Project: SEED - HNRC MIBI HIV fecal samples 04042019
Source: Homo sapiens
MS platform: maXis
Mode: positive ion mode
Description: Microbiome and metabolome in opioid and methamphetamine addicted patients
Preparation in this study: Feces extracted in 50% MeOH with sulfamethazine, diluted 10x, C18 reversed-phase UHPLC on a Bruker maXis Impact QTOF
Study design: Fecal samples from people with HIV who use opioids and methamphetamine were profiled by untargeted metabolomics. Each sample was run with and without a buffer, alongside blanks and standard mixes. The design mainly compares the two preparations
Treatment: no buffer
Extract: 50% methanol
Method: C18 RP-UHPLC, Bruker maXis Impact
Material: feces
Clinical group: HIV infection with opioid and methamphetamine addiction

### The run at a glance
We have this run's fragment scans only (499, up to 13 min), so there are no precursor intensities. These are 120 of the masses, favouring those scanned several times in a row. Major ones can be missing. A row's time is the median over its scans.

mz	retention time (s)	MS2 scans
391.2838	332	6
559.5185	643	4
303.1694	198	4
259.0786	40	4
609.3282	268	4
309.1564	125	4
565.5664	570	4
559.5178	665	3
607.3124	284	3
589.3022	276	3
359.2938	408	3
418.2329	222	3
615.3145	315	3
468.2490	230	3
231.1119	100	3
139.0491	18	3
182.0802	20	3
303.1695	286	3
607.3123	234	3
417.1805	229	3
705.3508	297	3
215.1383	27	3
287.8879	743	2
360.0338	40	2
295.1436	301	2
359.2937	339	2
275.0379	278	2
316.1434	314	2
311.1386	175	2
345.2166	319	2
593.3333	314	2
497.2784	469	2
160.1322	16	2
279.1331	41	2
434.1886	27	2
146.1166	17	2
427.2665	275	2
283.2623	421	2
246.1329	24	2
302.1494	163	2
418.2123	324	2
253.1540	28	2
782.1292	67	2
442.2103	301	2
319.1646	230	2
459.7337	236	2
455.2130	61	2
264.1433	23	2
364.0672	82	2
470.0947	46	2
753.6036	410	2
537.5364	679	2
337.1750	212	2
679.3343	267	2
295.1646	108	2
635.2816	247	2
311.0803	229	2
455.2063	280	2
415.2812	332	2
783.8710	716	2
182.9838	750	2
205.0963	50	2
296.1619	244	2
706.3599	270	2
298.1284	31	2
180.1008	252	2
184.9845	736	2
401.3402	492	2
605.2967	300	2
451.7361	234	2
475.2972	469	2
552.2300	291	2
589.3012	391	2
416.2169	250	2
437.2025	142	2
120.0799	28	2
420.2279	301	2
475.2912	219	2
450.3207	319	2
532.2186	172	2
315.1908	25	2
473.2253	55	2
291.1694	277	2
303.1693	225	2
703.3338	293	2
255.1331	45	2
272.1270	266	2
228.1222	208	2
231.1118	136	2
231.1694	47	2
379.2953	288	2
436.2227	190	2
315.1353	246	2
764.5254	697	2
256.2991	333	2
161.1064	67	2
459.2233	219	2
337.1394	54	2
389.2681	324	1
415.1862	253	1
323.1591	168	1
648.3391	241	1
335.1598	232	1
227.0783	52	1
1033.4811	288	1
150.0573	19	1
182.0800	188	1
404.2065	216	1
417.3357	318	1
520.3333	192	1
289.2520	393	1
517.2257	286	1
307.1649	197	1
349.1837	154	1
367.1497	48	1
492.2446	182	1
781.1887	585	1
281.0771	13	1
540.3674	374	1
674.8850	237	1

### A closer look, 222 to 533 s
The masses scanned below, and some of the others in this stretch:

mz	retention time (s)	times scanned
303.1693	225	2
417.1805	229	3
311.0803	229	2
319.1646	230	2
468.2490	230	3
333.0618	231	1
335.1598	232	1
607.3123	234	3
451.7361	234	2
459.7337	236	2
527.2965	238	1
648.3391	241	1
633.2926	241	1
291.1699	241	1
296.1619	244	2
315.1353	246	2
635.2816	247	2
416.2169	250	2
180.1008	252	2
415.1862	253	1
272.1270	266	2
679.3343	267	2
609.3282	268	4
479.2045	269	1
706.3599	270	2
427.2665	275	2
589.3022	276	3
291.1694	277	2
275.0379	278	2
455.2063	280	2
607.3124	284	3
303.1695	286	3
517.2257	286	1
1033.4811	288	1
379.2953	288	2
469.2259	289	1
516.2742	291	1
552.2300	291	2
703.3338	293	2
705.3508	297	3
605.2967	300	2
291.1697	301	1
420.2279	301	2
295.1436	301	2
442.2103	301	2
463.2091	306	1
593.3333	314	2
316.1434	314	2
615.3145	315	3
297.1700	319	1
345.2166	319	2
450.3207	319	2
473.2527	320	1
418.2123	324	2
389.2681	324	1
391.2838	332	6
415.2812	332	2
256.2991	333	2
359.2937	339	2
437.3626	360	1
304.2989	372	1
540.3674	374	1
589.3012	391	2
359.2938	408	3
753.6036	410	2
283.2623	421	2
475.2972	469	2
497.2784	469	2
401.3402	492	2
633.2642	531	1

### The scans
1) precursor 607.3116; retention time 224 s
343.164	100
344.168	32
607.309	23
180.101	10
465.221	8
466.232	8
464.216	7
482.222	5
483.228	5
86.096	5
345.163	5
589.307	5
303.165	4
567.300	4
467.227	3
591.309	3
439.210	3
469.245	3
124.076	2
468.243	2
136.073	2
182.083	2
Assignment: Ion C33H43N4O7+, likely [M+H]+ of C33H42N4O7; structure open. (p = 0.85).
Assigned peaks: m/z 86.096 C5H12N+ | m/z 180.101 C10H14NO2+ | m/z 343.164 C19H23N2O4+ | m/z 345.163 C15H25N2O7+ | m/z 465.221 C28H33O6+ (loss of C5H10N4O)

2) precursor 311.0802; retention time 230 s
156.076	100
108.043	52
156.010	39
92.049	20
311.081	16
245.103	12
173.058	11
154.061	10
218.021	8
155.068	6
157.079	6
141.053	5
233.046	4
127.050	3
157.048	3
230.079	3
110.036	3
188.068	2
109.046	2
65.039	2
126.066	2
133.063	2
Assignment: Putatively Sulfadimethoxine (C12H14N4O4S, [M+H]+): COc1cc(NS(=O)(=O)c2ccc(N)cc2)nc(OC)n1 Alternative with the same formula: Sulfadoxine (COc1ncnc(NS(=O)(=O)c2ccc(N)cc2)c1OC).
Assigned peaks: m/z 65.039 C5H5+ | m/z 92.049 C6H6N+ | m/z 108.043 C6H6NO+ | m/z 126.066 C5H8N3O+ (loss of C7H7NO3S) | m/z 127.050 C5H7N2O2+ (loss of C7H8N2O2S) | m/z 141.053 C7H9O3+ (loss of C5H6N4OS) | m/z 154.061 C6H8N3O2+ (loss of C6H7NO2S) | m/z 156.010 C6H6NO2S+ (loss of C6H9N3O2) | m/z 156.076 C6H10N3O2+ (loss of C6H5NO2S) | m/z 218.021 C6H8N3O4S+ (loss of C6H7N) | m/z 245.103 C12H13N4O2+ (loss of H2O2S) | m/z 311.081 C12H15N4O4S+ (precursor)

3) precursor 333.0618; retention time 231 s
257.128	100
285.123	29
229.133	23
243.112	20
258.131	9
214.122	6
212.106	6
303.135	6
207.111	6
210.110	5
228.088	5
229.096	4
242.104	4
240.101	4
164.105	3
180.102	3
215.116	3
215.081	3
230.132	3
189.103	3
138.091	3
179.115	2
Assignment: Appears at about the same time as scan 2, and together they fit one molecule, C12H14N4O4S, as [M+H]+ there and [M+Na]+ here. That would make the ion C12H14N4NaO4S+.

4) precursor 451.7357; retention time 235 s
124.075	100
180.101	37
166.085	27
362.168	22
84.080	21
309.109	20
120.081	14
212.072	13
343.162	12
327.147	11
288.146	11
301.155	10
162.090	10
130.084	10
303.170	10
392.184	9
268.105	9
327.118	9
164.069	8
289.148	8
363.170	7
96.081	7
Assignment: Low-mass fragments fit 84.080 C5H10N+.

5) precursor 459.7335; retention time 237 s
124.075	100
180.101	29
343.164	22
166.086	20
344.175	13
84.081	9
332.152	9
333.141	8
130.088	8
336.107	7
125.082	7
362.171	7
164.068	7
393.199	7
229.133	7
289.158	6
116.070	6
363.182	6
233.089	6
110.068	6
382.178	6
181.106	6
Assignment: Low-mass fragments fit 166.086 C9H12NO2+, 116.070 C5H10NO2+, 84.081 C5H10N+.

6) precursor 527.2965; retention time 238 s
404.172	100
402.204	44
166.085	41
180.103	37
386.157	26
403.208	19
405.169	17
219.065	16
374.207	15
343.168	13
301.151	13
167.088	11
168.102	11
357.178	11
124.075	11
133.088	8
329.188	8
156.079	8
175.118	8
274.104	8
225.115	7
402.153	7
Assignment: Low-mass fragments fit 168.102 C9H14NO2+, 156.079 C11H10N+.

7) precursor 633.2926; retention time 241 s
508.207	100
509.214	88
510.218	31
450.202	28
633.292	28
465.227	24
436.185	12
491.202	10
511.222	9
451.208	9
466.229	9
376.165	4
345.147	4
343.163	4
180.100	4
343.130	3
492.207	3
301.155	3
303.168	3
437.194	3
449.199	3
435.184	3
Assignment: Tentative composition C34H41N4O8+. (p = 0.59).
Assigned peaks: m/z 345.147 C23H21O3+ | m/z 450.202 C30H28NO3+ (loss of C4H13N3O5) | m/z 465.227 C29H29N4O2+ (loss of C5H12O6) | m/z 491.202 C29H31O7+ (loss of C5H10N4O) | m/z 509.214 C29H33O8+ (loss of C5H8N4) | m/z 633.292 C34H41N4O8+ (precursor)

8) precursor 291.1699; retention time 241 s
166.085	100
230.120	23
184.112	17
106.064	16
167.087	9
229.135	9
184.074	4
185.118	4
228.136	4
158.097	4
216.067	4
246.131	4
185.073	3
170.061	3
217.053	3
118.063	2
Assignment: Candidate ion formulas, none certain: C16H23N2O3+, score 0.22. Low-mass fragments fit 106.064 C7H8N+.

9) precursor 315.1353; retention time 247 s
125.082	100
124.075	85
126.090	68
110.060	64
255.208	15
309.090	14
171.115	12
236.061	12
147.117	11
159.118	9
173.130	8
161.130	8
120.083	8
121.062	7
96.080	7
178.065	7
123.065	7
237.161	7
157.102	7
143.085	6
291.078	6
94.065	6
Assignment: Low-mass fragments fit 171.115 C13H15+, 143.085 C11H11+, 110.060 C6H8NO+, 96.080 C6H10N+, 94.065 C6H8N+.

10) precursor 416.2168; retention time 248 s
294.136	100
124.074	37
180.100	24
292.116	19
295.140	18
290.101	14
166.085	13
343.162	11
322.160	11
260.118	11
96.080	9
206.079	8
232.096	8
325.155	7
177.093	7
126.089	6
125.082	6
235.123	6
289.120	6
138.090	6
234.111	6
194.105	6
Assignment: Candidate ion formulas, none certain: C22H30N3O5+, score 0.41. Low-mass fragments fit 96.080 C6H10N+.

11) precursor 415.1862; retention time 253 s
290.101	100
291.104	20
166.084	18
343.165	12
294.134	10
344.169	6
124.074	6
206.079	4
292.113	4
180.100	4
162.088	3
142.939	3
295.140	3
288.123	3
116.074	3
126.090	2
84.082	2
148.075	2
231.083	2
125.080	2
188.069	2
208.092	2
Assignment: Tentative composition C22H27N2O6+. (p = 0.87).
Assigned peaks: m/z 124.074 C7H10NO+ | m/z 166.084 C9H12NO2+ | m/z 206.079 C11H12NO3+ | m/z 290.101 C15H16NO5+ (loss of C7H11NO) | m/z 294.134 C18H18N2O2+• | m/z 343.165 C19H23N2O4+ (loss of C3H4O2)

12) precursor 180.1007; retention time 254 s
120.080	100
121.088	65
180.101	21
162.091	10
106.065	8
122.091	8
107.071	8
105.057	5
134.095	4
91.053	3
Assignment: Ion C10H14NO2+, likely [M+H]+ of C10H13NO2; structure open. (p = 0.81). Class: Pyridines and derivatives.
Assigned peaks: m/z 106.065 C7H8N+ (loss of C3H6O2) | m/z 120.080 C8H10N+ (loss of C2H4O2) | m/z 121.088 C8H11N+• | m/z 134.095 C9H12N+ (loss of CH2O2) | m/z 180.101 C10H14NO2+ (precursor)

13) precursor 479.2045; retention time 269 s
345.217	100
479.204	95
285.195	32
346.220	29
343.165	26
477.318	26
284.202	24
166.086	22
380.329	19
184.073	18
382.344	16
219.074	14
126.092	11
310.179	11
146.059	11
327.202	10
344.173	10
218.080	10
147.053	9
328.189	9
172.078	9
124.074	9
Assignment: No confident match or formula.

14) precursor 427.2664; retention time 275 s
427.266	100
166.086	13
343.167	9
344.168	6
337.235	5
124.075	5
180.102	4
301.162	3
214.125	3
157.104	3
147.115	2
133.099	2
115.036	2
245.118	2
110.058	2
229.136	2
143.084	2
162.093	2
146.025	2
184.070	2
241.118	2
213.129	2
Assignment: Low-mass fragments fit 166.086 C9H12NO2+, 147.115 C11H15+, 143.084 C11H11+.

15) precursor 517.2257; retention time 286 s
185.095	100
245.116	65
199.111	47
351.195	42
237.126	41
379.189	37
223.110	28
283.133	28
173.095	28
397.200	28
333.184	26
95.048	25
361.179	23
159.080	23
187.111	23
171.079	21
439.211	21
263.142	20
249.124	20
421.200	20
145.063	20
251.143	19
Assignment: Not annotated.

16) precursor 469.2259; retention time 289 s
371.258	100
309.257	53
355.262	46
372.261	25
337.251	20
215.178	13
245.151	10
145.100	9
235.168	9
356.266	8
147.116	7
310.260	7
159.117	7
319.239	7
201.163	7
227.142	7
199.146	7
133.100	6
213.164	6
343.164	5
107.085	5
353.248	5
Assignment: Low-mass fragments fit 147.116 C11H15+, 145.100 C11H13+, 133.100 C10H13+, 107.085 C8H11+.

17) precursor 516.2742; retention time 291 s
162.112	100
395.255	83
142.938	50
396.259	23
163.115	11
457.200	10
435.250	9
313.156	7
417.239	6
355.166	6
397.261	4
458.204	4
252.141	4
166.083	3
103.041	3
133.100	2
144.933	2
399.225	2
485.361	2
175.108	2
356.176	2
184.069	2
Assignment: Losses from the precursor: C3H9N to 457.200. Low-mass fragments fit 162.112 C7H16NO3+.

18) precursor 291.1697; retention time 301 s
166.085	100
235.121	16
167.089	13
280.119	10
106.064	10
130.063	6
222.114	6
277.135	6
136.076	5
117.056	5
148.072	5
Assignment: Tentative composition C16H23N2O3+. (p = 0.59).
Assigned peaks: m/z 106.064 C7H8N+ (loss of C9H15NO3) | m/z 166.085 C9H12NO2+ (loss of C7H11NO)

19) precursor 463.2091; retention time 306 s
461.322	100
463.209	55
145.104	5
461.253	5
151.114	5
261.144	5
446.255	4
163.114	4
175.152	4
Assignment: Ion formula C26H32NaO6+; adduct and structure open. This ion alone may not settle the call. Much of the strong signal is not assigned to this ion.

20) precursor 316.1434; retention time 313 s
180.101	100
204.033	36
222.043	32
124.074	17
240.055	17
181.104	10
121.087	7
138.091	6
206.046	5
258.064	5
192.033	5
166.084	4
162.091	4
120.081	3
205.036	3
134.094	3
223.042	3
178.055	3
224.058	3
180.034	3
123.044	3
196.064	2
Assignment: Reads as calcium adduct ion (CaC13H26NO5+). (p = 0.51)

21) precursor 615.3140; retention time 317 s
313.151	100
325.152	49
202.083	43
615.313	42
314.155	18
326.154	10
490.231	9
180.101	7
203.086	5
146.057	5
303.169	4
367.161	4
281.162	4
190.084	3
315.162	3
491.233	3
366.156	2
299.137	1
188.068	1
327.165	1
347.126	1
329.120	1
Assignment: Likely Urobilinogen, CCC1=C(C)C(Cc2[nH]c(Cc3[nH]c(CC4NC(=O)C(C)=C4CC)c(C)c3CCC(=O)O)c(CCC(=O)O)c2C)NC1=O (C33H44N4O6, [M+Na]+). (p = 0.72). Class: Tetrapyrroles and derivatives.
Ranked candidates for C33H44N4O6 [M+Na]+: Urobilinogen, CCC1=C(C)C(Cc2[nH]c(Cc3[nH]c(CC4NC(=O)C(C)=C4CC)c(C)c3CCC(=O)O)c(CCC(=O)O)c2C)NC1=O 0.72 | CCC1=C(C)C(Cc2[nH]c(Cc3[nH]c(CC4NC(=O)C(CC)=C4C)c(C)c3CCC(=O)O)c(CCC(=O)O)c2C)NC1=O 0.08 | other 0.20
Assigned peaks: m/z 146.057 C7H9NNaO+ | m/z 180.101 C10H14NO2+ | m/z 202.083 C10H13NNaO2+ | m/z 615.313 C33H44N4NaO6+ (precursor)

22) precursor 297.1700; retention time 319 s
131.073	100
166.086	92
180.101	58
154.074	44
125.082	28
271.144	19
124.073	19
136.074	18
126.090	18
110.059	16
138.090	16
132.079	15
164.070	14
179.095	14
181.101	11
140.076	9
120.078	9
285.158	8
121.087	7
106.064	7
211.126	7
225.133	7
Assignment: Low-mass fragments fit 106.064 C7H8N+.

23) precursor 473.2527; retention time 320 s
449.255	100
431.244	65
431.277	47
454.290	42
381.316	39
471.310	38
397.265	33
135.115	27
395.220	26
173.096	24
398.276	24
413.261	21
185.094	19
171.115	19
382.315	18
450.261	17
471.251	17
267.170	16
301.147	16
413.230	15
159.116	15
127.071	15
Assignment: Tentative composition C27H37O7+.

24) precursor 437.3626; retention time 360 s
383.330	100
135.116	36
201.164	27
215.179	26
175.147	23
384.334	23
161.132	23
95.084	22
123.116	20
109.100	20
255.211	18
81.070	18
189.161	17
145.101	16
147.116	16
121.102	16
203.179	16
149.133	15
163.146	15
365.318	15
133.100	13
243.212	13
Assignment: Ion C27H49O4+, likely [M+H]+ of C27H48O4; structure open.

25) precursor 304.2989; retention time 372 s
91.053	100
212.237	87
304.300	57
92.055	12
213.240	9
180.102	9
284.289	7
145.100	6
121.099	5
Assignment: Candidate ion formulas, none certain: C21H38N+, score 0.83. Under C21H38N+: fragments: 212.237 C14H30N+, 145.100 C11H13+, 91.053 C7H7+.

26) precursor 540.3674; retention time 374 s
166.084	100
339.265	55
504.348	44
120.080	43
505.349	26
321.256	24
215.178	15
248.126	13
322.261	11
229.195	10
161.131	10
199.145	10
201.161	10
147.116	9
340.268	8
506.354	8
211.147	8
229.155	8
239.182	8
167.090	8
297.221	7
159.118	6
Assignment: Likely Phe-DCA, CC(CCC(=O)NC(Cc1ccccc1)C(=O)O)C1CCC2C3CCC4CC(O)CCC4(C)C3CC(O)C12C (C33H49NO5, [M+H]+). (p = 0.71). Class: Steroids and steroid derivatives.
Ranked candidates for C33H49NO5 [M+H]+: Phe-DCA, CC(CCC(=O)NC(Cc1ccccc1)C(=O)O)C1CCC2C3CCC4CC(O)CCC4(C)C3CC(O)C12C 0.71 | Phenylalanine conjugated chenodeoxycholic acid, CC(CCC(=O)NC(Cc1ccccc1)C(=O)O)C1CCC2C3C(O)CC4CC(O)CCC4(C)C3CCC12C 0.04 | other 0.25
Assigned peaks: m/z 120.080 C8H10N+ phenylalanine immonium | m/z 147.116 C11H15+ | m/z 161.131 C12H17+ | m/z 211.147 C16H19+ | m/z 215.178 C16H23+ | m/z 248.126 C14H18NO3+ from *C(C)CCC(=O)NC(Cc1ccccc1)C(=O)O | m/z 321.256 C24H33+ | m/z 339.265 C24H35O+ | m/z 505.349 C33H47NO3+•

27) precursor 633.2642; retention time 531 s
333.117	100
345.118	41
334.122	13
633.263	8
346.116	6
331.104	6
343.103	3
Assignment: Candidate ion formulas, none certain: C31H41N2O12+, score 0.09.

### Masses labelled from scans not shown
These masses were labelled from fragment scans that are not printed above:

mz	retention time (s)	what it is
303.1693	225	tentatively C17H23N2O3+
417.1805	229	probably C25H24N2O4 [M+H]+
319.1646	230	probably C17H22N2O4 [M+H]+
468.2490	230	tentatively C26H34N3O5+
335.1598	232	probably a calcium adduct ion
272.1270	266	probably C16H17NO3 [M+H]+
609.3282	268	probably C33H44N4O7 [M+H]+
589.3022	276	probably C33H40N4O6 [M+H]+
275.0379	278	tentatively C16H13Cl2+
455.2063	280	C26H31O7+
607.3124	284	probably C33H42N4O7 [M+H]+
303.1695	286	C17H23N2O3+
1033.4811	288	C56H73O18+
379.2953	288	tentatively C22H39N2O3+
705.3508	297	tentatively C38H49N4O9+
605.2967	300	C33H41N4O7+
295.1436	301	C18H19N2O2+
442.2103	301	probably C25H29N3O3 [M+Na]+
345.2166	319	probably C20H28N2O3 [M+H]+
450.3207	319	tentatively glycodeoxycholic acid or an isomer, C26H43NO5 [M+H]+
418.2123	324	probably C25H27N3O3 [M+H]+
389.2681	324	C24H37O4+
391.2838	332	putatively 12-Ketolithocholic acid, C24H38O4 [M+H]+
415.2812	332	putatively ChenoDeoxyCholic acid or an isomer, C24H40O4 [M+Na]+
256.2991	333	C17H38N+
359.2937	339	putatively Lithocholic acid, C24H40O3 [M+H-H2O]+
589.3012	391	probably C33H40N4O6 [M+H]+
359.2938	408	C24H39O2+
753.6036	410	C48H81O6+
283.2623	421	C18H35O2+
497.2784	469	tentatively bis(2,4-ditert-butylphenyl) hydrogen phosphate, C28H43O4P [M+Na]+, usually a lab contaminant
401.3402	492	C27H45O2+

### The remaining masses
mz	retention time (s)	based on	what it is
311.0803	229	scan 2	putatively Sulfadimethoxine or an isomer, C12H14N4O4S [M+H]+, often an added standard
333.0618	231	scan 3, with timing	probably [M+Na]+ of the molecule that gives 311.0803 (putatively Sulfadimethoxine or an isomer), often an added standard
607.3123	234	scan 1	probably C33H42N4O7 [M+H]+
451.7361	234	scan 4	unknown
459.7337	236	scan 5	unknown
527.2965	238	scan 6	unknown
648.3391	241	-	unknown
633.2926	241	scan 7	tentatively C34H41N4O8+
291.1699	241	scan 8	unknown
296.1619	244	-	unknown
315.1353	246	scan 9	unknown
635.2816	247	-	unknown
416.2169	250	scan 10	unknown
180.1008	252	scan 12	probably C10H13NO2 [M+H]+
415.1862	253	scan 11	tentatively C22H27N2O6+
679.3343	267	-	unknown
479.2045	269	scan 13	unknown
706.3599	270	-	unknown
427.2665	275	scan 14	unknown
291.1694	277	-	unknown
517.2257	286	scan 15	unknown
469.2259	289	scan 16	unknown
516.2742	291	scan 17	unknown
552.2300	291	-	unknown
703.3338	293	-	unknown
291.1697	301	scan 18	tentatively C16H23N2O3+
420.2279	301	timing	probably [M+H]+ of the molecule that gives 442.2103 (C25H29N3O3)
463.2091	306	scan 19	probably C26H32NaO6+ (the spectrum may be mixed)
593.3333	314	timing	probably [M+H]+ of the molecule that gives 615.3145 (likely Urobilinogen)
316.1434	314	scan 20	probably a calcium adduct ion
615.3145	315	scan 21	likely Urobilinogen, C33H44N4O6 [M+Na]+
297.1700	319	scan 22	unknown
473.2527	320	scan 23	tentatively C27H37O7+
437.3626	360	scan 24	probably C27H48O4 [M+H]+
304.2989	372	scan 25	unknown
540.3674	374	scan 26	likely Phe-DCA, C33H49NO5 [M+H]+
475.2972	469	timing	probably [M+H]+ of the molecule that gives 497.2784 (C28H43O4P), usually a lab contaminant
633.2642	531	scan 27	unknown

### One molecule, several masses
- At 229 s, 2 masses probably come from one molecule, putatively Sulfadimethoxine or an isomer (C12H14N4O4S), often an added standard: 311.0803 [M+H]+ and 333.0618 [M+Na]+.
- At 301 s, 2 masses probably come from one molecule, C25H29N3O3: 442.2103 [M+Na]+ and 420.2279 [M+H]+.
- At 315 s, 2 masses probably come from one molecule, likely Urobilinogen (C33H44N4O6): 615.3145 [M+Na]+ and 593.3333 [M+H]+.
- At 469 s, 2 masses probably come from one molecule, tentatively bis(2,4-ditert-butylphenyl) hydrogen phosphate (C28H43O4P), usually a lab contaminant: 497.2784 [M+Na]+ and 475.2972 [M+H]+.